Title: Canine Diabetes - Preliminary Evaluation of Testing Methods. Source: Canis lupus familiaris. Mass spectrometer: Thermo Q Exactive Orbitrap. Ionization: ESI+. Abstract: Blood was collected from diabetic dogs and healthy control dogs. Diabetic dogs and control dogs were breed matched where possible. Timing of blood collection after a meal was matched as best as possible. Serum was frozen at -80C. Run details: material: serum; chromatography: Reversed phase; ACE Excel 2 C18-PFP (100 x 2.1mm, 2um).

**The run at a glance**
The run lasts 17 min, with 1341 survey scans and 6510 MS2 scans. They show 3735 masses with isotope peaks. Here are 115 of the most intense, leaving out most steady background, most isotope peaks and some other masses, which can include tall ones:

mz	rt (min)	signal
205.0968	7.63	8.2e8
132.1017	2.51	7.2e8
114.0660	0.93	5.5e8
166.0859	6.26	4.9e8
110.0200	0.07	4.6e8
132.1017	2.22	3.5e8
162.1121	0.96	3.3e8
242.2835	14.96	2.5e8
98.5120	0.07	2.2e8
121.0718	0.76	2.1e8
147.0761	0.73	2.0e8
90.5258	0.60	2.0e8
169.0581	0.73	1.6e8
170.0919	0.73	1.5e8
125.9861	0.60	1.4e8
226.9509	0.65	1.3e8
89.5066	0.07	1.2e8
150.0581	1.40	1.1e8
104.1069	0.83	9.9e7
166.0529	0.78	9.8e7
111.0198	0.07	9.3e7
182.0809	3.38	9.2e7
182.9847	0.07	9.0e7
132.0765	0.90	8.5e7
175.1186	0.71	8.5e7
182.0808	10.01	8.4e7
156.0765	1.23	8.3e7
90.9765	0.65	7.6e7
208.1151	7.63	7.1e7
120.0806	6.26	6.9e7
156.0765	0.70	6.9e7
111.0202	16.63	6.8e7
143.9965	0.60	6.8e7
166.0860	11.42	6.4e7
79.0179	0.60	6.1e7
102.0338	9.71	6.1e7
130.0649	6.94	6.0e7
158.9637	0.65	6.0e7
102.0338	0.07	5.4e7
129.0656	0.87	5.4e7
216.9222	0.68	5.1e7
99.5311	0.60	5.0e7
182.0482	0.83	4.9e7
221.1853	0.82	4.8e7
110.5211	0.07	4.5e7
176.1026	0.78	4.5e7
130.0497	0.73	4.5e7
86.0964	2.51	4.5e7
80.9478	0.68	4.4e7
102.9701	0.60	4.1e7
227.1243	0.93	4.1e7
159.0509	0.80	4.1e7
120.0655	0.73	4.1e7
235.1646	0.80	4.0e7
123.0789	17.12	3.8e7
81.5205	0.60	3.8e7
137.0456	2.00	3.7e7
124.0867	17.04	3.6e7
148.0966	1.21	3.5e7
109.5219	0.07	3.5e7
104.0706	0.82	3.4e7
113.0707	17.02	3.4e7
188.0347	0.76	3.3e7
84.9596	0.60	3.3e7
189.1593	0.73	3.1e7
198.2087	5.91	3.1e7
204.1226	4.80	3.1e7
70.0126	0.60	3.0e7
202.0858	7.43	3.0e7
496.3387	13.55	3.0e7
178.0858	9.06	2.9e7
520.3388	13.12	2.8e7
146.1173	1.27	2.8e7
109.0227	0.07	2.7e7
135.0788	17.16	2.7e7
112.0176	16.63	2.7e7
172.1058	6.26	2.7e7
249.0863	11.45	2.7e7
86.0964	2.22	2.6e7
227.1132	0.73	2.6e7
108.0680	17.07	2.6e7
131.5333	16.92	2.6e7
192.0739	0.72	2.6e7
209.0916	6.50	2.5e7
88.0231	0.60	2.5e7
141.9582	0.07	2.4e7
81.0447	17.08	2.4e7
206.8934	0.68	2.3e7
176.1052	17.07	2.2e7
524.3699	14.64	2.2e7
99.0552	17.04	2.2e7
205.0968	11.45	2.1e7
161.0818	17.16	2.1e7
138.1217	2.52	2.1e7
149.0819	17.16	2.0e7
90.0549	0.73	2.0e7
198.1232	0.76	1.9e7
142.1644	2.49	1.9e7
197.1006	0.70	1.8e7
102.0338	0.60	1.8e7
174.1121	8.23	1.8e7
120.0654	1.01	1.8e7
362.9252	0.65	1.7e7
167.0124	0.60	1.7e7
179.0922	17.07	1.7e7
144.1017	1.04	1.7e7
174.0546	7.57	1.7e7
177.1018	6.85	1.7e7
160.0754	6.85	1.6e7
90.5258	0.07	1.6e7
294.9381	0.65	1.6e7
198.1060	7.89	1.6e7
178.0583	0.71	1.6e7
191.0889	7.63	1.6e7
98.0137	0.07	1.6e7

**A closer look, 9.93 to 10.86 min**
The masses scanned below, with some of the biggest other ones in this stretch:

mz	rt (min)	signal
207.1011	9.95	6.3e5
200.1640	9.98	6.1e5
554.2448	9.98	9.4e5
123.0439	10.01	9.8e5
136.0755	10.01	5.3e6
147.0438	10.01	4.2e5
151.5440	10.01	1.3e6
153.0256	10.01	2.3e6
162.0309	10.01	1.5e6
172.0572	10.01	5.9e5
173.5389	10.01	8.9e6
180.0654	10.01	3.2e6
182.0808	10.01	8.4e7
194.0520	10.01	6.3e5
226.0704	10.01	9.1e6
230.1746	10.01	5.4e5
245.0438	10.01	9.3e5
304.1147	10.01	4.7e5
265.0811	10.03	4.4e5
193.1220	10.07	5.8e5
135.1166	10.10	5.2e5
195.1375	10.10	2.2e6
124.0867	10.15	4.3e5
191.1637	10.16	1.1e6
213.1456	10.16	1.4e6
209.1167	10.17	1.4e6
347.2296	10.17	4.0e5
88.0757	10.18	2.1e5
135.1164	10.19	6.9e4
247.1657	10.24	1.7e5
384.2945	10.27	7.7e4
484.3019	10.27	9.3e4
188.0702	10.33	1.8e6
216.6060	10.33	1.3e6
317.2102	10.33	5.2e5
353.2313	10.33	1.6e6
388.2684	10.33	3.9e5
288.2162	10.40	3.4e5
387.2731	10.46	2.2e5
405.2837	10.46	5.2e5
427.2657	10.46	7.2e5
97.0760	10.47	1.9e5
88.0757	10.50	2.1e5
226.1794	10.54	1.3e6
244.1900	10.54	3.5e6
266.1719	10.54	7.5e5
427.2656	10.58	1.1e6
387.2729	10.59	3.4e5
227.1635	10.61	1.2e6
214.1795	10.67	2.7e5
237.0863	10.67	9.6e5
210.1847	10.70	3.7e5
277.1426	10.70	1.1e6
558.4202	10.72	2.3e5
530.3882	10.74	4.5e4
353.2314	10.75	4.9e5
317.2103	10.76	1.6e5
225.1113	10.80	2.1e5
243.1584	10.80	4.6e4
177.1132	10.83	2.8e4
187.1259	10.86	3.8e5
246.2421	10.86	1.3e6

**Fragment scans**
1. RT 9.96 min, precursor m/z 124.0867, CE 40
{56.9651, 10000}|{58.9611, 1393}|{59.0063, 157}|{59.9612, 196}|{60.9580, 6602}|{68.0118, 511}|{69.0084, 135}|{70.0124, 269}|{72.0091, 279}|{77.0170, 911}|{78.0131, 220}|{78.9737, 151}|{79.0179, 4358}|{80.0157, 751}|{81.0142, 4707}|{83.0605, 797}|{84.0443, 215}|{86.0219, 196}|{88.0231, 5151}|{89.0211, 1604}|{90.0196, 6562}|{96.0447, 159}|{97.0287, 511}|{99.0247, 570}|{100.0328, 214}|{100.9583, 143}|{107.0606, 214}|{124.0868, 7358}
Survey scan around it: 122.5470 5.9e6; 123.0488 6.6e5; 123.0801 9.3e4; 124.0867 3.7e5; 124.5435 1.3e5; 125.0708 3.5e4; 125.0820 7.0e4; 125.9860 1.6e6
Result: The ion is C6H10N3+. May be an in-source fragment. Much of the strong signal is not assigned to this ion.

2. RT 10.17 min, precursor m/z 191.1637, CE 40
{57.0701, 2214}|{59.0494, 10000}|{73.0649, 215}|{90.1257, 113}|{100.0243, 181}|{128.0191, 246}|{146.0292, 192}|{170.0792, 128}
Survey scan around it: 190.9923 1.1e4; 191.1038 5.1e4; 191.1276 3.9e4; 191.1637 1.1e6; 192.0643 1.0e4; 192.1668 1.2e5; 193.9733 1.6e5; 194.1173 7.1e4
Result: Ion C10H23O3+, likely [M+H]+ of C10H22O3; structure open. Estimated probability 0.93. Class: Organooxygen compounds.
Annotated peaks:
- 59.0494 = C3H7O+
- 57.0701 = C4H9+
Chance of each structure for C10H22O3 [M+H]+:
- 1-(1-butoxypropan-2-yloxy)propan-2-ol, CCCCOCC(C)OCC(C)O, p=0.22
- 2-(2-butoxypropoxy)propan-1-ol, CCCCOC(C)COC(C)CO, p=0.06
- 3-(3-butoxypropoxy)propan-1-ol, CCCCOCCCOCCCO (in silico), p=0.04
- other, p=0.68

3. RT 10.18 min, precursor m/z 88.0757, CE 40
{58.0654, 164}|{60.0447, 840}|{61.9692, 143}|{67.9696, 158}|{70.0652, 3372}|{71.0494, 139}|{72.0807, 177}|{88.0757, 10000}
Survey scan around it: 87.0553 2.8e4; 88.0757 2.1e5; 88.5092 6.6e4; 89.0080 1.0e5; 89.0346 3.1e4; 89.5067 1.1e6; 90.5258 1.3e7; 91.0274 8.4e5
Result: Ion C4H10NO+, likely [M+H]+ of C4H9NO; structure open. Estimated probability 0.96.
Annotated peaks:
- 88.0757 = precursor
- 71.0494 = C4H7O+
- 70.0652 = C4H8N+
- 60.0447 = C2H6NO+
- 58.0654 = C3H8N+
Chance of each structure for C4H9NO [M+H]+:
- Morpholine, C1COCCN1, p=0.41
- 2-(1-Aziridinyl)ethanol, OCCN1CC1, p=0.05
- other, p=0.54

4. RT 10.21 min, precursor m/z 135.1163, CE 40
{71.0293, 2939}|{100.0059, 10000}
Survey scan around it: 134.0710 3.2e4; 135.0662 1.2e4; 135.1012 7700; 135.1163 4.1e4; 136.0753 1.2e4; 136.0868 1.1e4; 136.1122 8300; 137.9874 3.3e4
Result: The ion is C10H15+. A better scan would help confirm this. Much of the strong signal is not assigned to this ion.

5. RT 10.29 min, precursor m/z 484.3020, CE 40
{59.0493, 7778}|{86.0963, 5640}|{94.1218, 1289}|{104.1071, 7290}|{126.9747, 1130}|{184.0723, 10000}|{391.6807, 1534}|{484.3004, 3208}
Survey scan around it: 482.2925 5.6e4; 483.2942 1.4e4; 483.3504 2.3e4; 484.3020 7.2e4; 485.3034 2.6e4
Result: Best ion formula, uncertain: C22H47NO8P+. Estimated probability 0.69. Class: Glycerophospholipids.
Annotated peaks:
- 484.3004 = precursor
- 184.0723 = C5H15NO4P+
- 104.1071 = C5H14NO+
- 86.0963 = C5H12N+
- 59.0493 = C3H7O+

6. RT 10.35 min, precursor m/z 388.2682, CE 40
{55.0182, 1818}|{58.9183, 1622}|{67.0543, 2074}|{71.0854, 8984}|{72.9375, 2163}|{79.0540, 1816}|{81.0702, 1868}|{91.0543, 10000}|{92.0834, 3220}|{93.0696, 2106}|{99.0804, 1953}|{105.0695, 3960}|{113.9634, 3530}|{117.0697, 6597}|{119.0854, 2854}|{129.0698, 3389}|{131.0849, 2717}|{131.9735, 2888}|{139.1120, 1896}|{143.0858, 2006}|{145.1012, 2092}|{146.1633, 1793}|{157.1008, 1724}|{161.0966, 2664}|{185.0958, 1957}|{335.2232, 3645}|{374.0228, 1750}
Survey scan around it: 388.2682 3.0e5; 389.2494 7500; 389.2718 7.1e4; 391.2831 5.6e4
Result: Best ion formula, uncertain: C20H38NO6+. Estimated probability 0.70.
Annotated peaks:
- 185.0958 = C13H13O+
- 161.0966 = C11H13O+
- 157.1008 = C12H13+
- 145.1012 = C11H13+
- 143.0858 = C11H11+
- 139.1120 = C9H15O+
- 131.0849 = C10H11+
- 129.0698 = C10H9+
- 119.0854 = C9H11+
- 117.0697 = C9H9+
- 105.0695 = C8H9+
- 99.0804 = C6H11O+
- 93.0696 = C7H9+
- 91.0543 = C7H7+
- 81.0702 = C6H9+
- 79.0540 = C6H7+
- 71.0854 = C5H11+
- 67.0543 = C5H7+
- 55.0182 = C3H3O+
Chance of each structure for C20H34O6 [M+NH4]+:
- TXB2, CCCCCC(O)C=CC1OC(O)CC(O)C1CC=CCCCC(=O)O, p=0.26
- CCCCOCC(O)C=CC1C(O)CC(O)C1CC=CCCCC(=O)O, p=0.08
- 15(R),19(R)-hydroxy Prostaglandin F2-alpha, CC(O)CCCC(O)C=CC1C(O)CC(O)C1CC=CCCCC(=O)O, p=0.06
- 20-hydroxy-PGF2alpha (LMFA03010029), O=C(O)CCCC=CCC1C(O)CC(O)C1C=CC(O)CCCCCO, p=0.06
- other, p=0.54

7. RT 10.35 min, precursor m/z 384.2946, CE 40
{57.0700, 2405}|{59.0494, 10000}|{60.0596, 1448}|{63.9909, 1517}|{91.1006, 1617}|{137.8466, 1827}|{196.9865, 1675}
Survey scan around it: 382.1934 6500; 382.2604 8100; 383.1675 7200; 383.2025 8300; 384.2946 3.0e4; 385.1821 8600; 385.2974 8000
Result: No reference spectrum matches. No confident formula.

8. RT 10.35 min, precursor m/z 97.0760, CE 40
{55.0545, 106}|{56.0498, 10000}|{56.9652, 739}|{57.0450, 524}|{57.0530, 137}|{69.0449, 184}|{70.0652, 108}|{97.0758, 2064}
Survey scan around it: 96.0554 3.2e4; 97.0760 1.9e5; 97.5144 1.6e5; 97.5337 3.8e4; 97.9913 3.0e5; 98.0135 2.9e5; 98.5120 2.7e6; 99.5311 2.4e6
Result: The ion is C5H9N2+. Estimated probability 1.00. Class: Azoles.
Annotated peaks:
- 97.0758 = precursor
- 57.0450 = C2H5N2+
- 56.0498 = C3H6N+

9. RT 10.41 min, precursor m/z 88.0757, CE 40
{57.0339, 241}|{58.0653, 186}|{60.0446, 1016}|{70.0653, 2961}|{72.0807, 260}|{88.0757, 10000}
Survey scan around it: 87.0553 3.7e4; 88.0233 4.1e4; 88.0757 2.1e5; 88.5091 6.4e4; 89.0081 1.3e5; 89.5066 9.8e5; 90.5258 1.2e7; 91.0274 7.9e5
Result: Ion C4H10NO+, likely [M+H]+ of C4H9NO; structure open. Estimated probability 0.81.
Annotated peaks:
- 88.0757 = precursor
- 70.0653 = C4H8N+
- 60.0446 = C2H6NO+
- 58.0653 = C3H8N+
- 57.0339 = C3H5O+

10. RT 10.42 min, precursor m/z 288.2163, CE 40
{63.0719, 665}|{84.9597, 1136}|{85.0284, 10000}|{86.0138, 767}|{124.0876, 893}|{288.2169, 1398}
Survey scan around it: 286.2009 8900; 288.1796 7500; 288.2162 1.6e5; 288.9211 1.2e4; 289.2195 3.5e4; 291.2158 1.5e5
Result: The ion is C15H30NO4+. Estimated probability 0.95. Class: Fatty Acyls.
Annotated peaks:
- 288.2169 = precursor
- 85.0284 = C4H5O2+

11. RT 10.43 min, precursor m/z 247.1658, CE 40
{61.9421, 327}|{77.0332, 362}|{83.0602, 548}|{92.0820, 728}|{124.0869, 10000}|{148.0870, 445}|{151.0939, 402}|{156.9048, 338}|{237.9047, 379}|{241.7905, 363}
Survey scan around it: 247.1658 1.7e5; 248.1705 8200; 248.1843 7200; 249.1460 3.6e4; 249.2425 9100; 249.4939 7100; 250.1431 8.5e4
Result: The ion is C12H19N6+. Estimated probability 0.99.
Annotated peaks:
- 148.0870 = C8H10N3+
- 124.0869 = C6H10N3+
- 83.0602 = C4H7N2+

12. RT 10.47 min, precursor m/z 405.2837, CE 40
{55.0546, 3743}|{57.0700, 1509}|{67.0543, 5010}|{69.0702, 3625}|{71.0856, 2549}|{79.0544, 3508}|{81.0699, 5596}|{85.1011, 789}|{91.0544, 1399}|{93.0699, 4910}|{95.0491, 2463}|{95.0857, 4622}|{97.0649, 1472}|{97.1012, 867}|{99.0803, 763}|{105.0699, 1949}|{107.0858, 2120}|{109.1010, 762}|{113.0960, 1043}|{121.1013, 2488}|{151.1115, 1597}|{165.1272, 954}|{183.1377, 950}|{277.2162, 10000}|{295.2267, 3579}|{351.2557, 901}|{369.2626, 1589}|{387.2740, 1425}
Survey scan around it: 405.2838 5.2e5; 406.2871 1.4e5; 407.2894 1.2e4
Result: Ion C21H41O7+, likely [M+H]+ of C21H40O7; structure open. Estimated probability 0.98. Class: Fatty Acyls.
Annotated peaks:
- 387.2740 = C21H39O6+
- 369.2626 = C21H37O5+
- 295.2267 = C18H31O3+
- 277.2162 = C18H29O2+
- 183.1377 = C11H19O2+
- 165.1272 = C11H17O+
- 151.1115 = C10H15O+
- 121.1013 = C9H13+
- 113.0960 = C7H13O+
- 109.1010 = C8H13+
- 107.0858 = C8H11+
- 105.0699 = C8H9+
- 99.0803 = C6H11O+
- 97.1012 = C7H13+
- 97.0649 = C6H9O+
- 95.0857 = C7H11+
- 95.0491 = C6H7O+
- 93.0699 = C7H9+
- 91.0544 = C7H7+
- 85.1011 = C6H13+
- 81.0699 = C6H9+
- 79.0544 = C6H7+
- 71.0856 = C5H11+
- 69.0702 = C5H9+
- 67.0543 = C5H7+
- 57.0700 = C4H9+
- 55.0546 = C4H7+

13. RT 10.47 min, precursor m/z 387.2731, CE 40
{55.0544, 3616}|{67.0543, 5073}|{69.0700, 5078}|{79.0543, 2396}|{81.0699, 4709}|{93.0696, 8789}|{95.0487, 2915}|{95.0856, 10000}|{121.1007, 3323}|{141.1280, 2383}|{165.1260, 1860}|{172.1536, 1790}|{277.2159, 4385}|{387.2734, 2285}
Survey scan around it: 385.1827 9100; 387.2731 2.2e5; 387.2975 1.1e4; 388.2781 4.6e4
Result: Elutes with scan 12, and the two masses fit one molecule, C21H40O7, as [M+H]+ there and [M+H-H2O]+ here. So this ion is probably C21H39O6+.
Annotated peaks:
- 387.2734 = precursor
- 277.2159 = C18H29O2+
- 141.1280 = C9H17O+
- 121.1007 = C9H13+
- 95.0856 = C7H11+
- 95.0487 = C6H7O+
- 93.0696 = C7H9+
- 81.0699 = C6H9+
- 79.0543 = C6H7+
- 69.0700 = C5H9+
- 67.0543 = C5H7+
- 55.0544 = C4H7+

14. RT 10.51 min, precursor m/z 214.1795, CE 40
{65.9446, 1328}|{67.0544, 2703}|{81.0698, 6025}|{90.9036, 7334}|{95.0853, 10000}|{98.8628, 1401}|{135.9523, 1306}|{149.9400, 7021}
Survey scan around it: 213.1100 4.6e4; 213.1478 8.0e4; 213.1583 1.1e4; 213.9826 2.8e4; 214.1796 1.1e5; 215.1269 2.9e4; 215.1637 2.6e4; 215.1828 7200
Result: The ion is C12H24NO2+. Estimated probability 1.00.
Annotated peaks:
- 95.0853 = C7H11+
- 81.0698 = C6H9+
- 67.0544 = C5H7+

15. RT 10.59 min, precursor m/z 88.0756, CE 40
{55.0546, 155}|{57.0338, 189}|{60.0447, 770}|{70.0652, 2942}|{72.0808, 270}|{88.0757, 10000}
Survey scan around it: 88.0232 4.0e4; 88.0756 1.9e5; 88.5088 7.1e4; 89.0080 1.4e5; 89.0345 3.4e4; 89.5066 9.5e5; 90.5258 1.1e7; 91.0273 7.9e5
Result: Ion C4H10NO+, likely [M+H]+ of C4H9NO; structure open. Estimated probability 0.81.
Annotated peaks:
- 88.0757 = precursor
- 70.0652 = C4H8N+
- 60.0447 = C2H6NO+
- 57.0338 = C3H5O+

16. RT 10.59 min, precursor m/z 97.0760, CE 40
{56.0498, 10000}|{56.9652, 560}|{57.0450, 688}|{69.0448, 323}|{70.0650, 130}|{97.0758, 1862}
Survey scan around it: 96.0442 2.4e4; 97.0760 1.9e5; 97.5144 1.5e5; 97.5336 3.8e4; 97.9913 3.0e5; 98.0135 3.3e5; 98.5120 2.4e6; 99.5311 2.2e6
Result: The ion is C5H9N2+. Estimated probability 1.00. Class: Azoles.
Annotated peaks:
- 97.0758 = precursor
- 57.0450 = C2H5N2+
- 56.0498 = C3H6N+

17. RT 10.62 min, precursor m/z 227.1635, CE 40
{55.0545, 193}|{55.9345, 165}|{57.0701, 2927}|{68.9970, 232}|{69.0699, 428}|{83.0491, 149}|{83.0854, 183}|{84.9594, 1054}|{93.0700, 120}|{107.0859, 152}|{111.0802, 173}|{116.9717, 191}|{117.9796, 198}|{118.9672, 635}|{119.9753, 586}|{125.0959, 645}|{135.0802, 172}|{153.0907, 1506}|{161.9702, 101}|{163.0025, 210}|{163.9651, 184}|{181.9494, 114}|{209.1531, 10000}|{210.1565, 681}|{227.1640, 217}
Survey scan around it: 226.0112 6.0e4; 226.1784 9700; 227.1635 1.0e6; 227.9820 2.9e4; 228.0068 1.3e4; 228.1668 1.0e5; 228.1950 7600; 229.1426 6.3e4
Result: The ion is C13H23O3+. Estimated probability 1.00.
Annotated peaks:
- 227.1640 = precursor
- 209.1531 = C13H21O2+
- 153.0907 = C9H13O2+
- 125.0959 = C8H13O+
- 69.0699 = C5H9+
- 57.0701 = C4H9+

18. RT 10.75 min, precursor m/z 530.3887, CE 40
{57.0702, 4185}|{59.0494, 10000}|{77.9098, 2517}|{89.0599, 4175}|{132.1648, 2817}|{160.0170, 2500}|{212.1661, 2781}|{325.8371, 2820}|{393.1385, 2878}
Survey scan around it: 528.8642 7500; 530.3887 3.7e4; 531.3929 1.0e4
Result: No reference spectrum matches. No confident formula.

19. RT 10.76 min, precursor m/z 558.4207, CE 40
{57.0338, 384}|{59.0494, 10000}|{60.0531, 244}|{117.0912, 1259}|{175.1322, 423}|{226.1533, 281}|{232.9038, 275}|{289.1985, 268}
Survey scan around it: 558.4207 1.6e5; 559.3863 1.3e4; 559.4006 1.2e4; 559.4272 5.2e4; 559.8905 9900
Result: [M+NH4]+ of C27H56O10: PPG (9), CC(O)COC(C)COC(C)COC(C)COC(C)COC(C)COC(C)COC(C)COC(C)CO. Estimated probability 0.97. Class: Organooxygen compounds.
Annotated peaks:
- 175.1322 = C9H19O3+
- 117.0912 = C6H13O2+
- 59.0494 = C3H7O+
Chance of each structure for C27H56O10 [M+NH4]+:
- PPG (9), CC(O)COC(C)COC(C)COC(C)COC(C)COC(C)COC(C)COC(C)COC(C)CO, p=0.97
- other, p=0.03

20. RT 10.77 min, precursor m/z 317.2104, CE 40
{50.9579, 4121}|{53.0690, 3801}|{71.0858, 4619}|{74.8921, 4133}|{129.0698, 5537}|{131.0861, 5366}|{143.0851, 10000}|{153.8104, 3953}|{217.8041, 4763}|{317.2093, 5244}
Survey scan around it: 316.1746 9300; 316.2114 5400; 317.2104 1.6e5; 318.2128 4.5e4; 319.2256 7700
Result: The ion is C20H29O3+. Estimated probability 0.92.
Annotated peaks:
- 317.2093 = precursor
- 143.0851 = C11H11+
- 131.0861 = C10H11+
- 129.0698 = C10H9+
- 71.0858 = C5H11+
Chance of each structure for C20H28O3 [M+H]+:
- Euniolide, C=C1C(=O)OC2CC(C)=CCCC(C)=CCCC3(C)OC3CC12, p=0.11
- other, p=0.89

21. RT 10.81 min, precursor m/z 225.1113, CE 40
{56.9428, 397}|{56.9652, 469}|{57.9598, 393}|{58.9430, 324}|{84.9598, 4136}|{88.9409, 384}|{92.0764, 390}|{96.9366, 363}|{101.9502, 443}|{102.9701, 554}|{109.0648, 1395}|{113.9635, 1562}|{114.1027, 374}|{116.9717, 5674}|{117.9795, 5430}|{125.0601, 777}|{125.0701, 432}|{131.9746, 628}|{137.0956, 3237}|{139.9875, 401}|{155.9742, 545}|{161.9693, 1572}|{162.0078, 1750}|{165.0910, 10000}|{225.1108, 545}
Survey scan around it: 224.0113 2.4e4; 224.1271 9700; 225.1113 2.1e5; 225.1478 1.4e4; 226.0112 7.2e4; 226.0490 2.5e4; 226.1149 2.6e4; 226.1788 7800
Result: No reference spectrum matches. No confident formula. Neutral losses: C2H4O2 to 165.0910.

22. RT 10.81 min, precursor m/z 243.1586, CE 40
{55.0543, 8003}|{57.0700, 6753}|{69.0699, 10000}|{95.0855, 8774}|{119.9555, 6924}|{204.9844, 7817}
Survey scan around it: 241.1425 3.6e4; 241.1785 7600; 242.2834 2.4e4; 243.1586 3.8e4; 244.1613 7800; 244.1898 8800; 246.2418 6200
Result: Best ion formula, uncertain: C13H23O4+. Estimated probability 0.86.
Annotated peaks:
- 95.0855 = C7H11+
- 69.0699 = C5H9+
- 57.0700 = C4H9+
- 55.0543 = C4H7+

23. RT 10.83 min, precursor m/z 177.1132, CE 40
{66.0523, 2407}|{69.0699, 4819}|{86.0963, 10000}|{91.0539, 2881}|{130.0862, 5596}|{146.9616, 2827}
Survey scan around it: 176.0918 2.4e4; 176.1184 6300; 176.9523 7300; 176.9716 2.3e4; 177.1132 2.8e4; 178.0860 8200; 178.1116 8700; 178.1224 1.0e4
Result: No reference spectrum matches. No confident formula. The spectrum may be mixed.

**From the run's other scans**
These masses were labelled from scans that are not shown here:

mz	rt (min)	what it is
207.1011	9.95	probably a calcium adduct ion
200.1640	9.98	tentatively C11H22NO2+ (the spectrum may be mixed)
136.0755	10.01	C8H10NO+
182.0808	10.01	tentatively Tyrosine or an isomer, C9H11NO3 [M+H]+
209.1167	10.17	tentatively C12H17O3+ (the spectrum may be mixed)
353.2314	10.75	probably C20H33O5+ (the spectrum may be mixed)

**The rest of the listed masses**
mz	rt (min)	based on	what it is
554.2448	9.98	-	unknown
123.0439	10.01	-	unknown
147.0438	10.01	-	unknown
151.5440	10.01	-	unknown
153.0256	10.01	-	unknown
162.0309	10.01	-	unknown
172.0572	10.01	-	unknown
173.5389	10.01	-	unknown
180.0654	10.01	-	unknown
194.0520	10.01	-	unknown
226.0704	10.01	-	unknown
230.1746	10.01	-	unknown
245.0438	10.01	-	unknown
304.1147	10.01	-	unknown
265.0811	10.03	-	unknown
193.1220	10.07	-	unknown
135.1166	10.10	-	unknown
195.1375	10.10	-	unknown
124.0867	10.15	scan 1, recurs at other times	probably C6H10N3+ (the spectrum may be mixed) (perhaps background, or a peak's tail)
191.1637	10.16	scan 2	probably C10H22O3 [M+H]+
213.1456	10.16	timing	probably [M+Na]+ of the molecule that gives 191.1637 (C10H22O3)
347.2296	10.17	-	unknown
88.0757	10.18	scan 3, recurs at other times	probably C4H9NO [M+H]+ (perhaps background, or a peak's tail)
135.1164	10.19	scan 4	probably C10H15+ (the spectrum may be mixed)
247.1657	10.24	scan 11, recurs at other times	C12H19N6+ (perhaps background, or a peak's tail)
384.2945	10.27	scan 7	unknown
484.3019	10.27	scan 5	tentatively C22H47NO8P+
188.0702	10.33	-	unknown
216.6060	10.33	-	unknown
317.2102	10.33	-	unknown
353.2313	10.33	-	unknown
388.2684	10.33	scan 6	tentatively C20H38NO6+
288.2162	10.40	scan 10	C15H30NO4+
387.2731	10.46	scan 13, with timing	probably [M+H-H2O]+ of the molecule that gives 405.2837 (C21H40O7)
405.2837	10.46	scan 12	probably C21H40O7 [M+H]+
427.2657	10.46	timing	probably [M+Na]+ of the molecule that gives 405.2837 (C21H40O7)
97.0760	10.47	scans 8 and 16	C5H9N2+
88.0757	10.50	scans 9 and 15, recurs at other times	probably C4H9NO [M+H]+ (perhaps background, or a peak's tail)
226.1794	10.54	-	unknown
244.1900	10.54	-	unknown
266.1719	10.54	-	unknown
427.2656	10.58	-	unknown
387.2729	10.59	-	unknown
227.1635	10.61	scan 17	C13H23O3+
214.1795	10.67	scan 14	C12H24NO2+
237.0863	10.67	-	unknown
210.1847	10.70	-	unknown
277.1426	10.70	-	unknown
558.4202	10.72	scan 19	PPG (9), C27H56O10 [M+NH4]+, usually a lab contaminant
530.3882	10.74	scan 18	unknown
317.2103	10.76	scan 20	C20H29O3+
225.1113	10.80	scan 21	unknown
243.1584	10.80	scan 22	tentatively C13H23O4+
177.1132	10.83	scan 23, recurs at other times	unknown (perhaps background, or a peak's tail)
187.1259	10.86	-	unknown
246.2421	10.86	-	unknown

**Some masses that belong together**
- At 10.16 min, 2 masses probably come from one molecule, C10H22O3: 191.1637 [M+H]+ and 213.1456 [M+Na]+.
- At 10.46 min, 3 masses probably come from one molecule, C21H40O7: 405.2837 [M+H]+, 427.2657 [M+Na]+ and 387.2731 [M+H-H2O]+.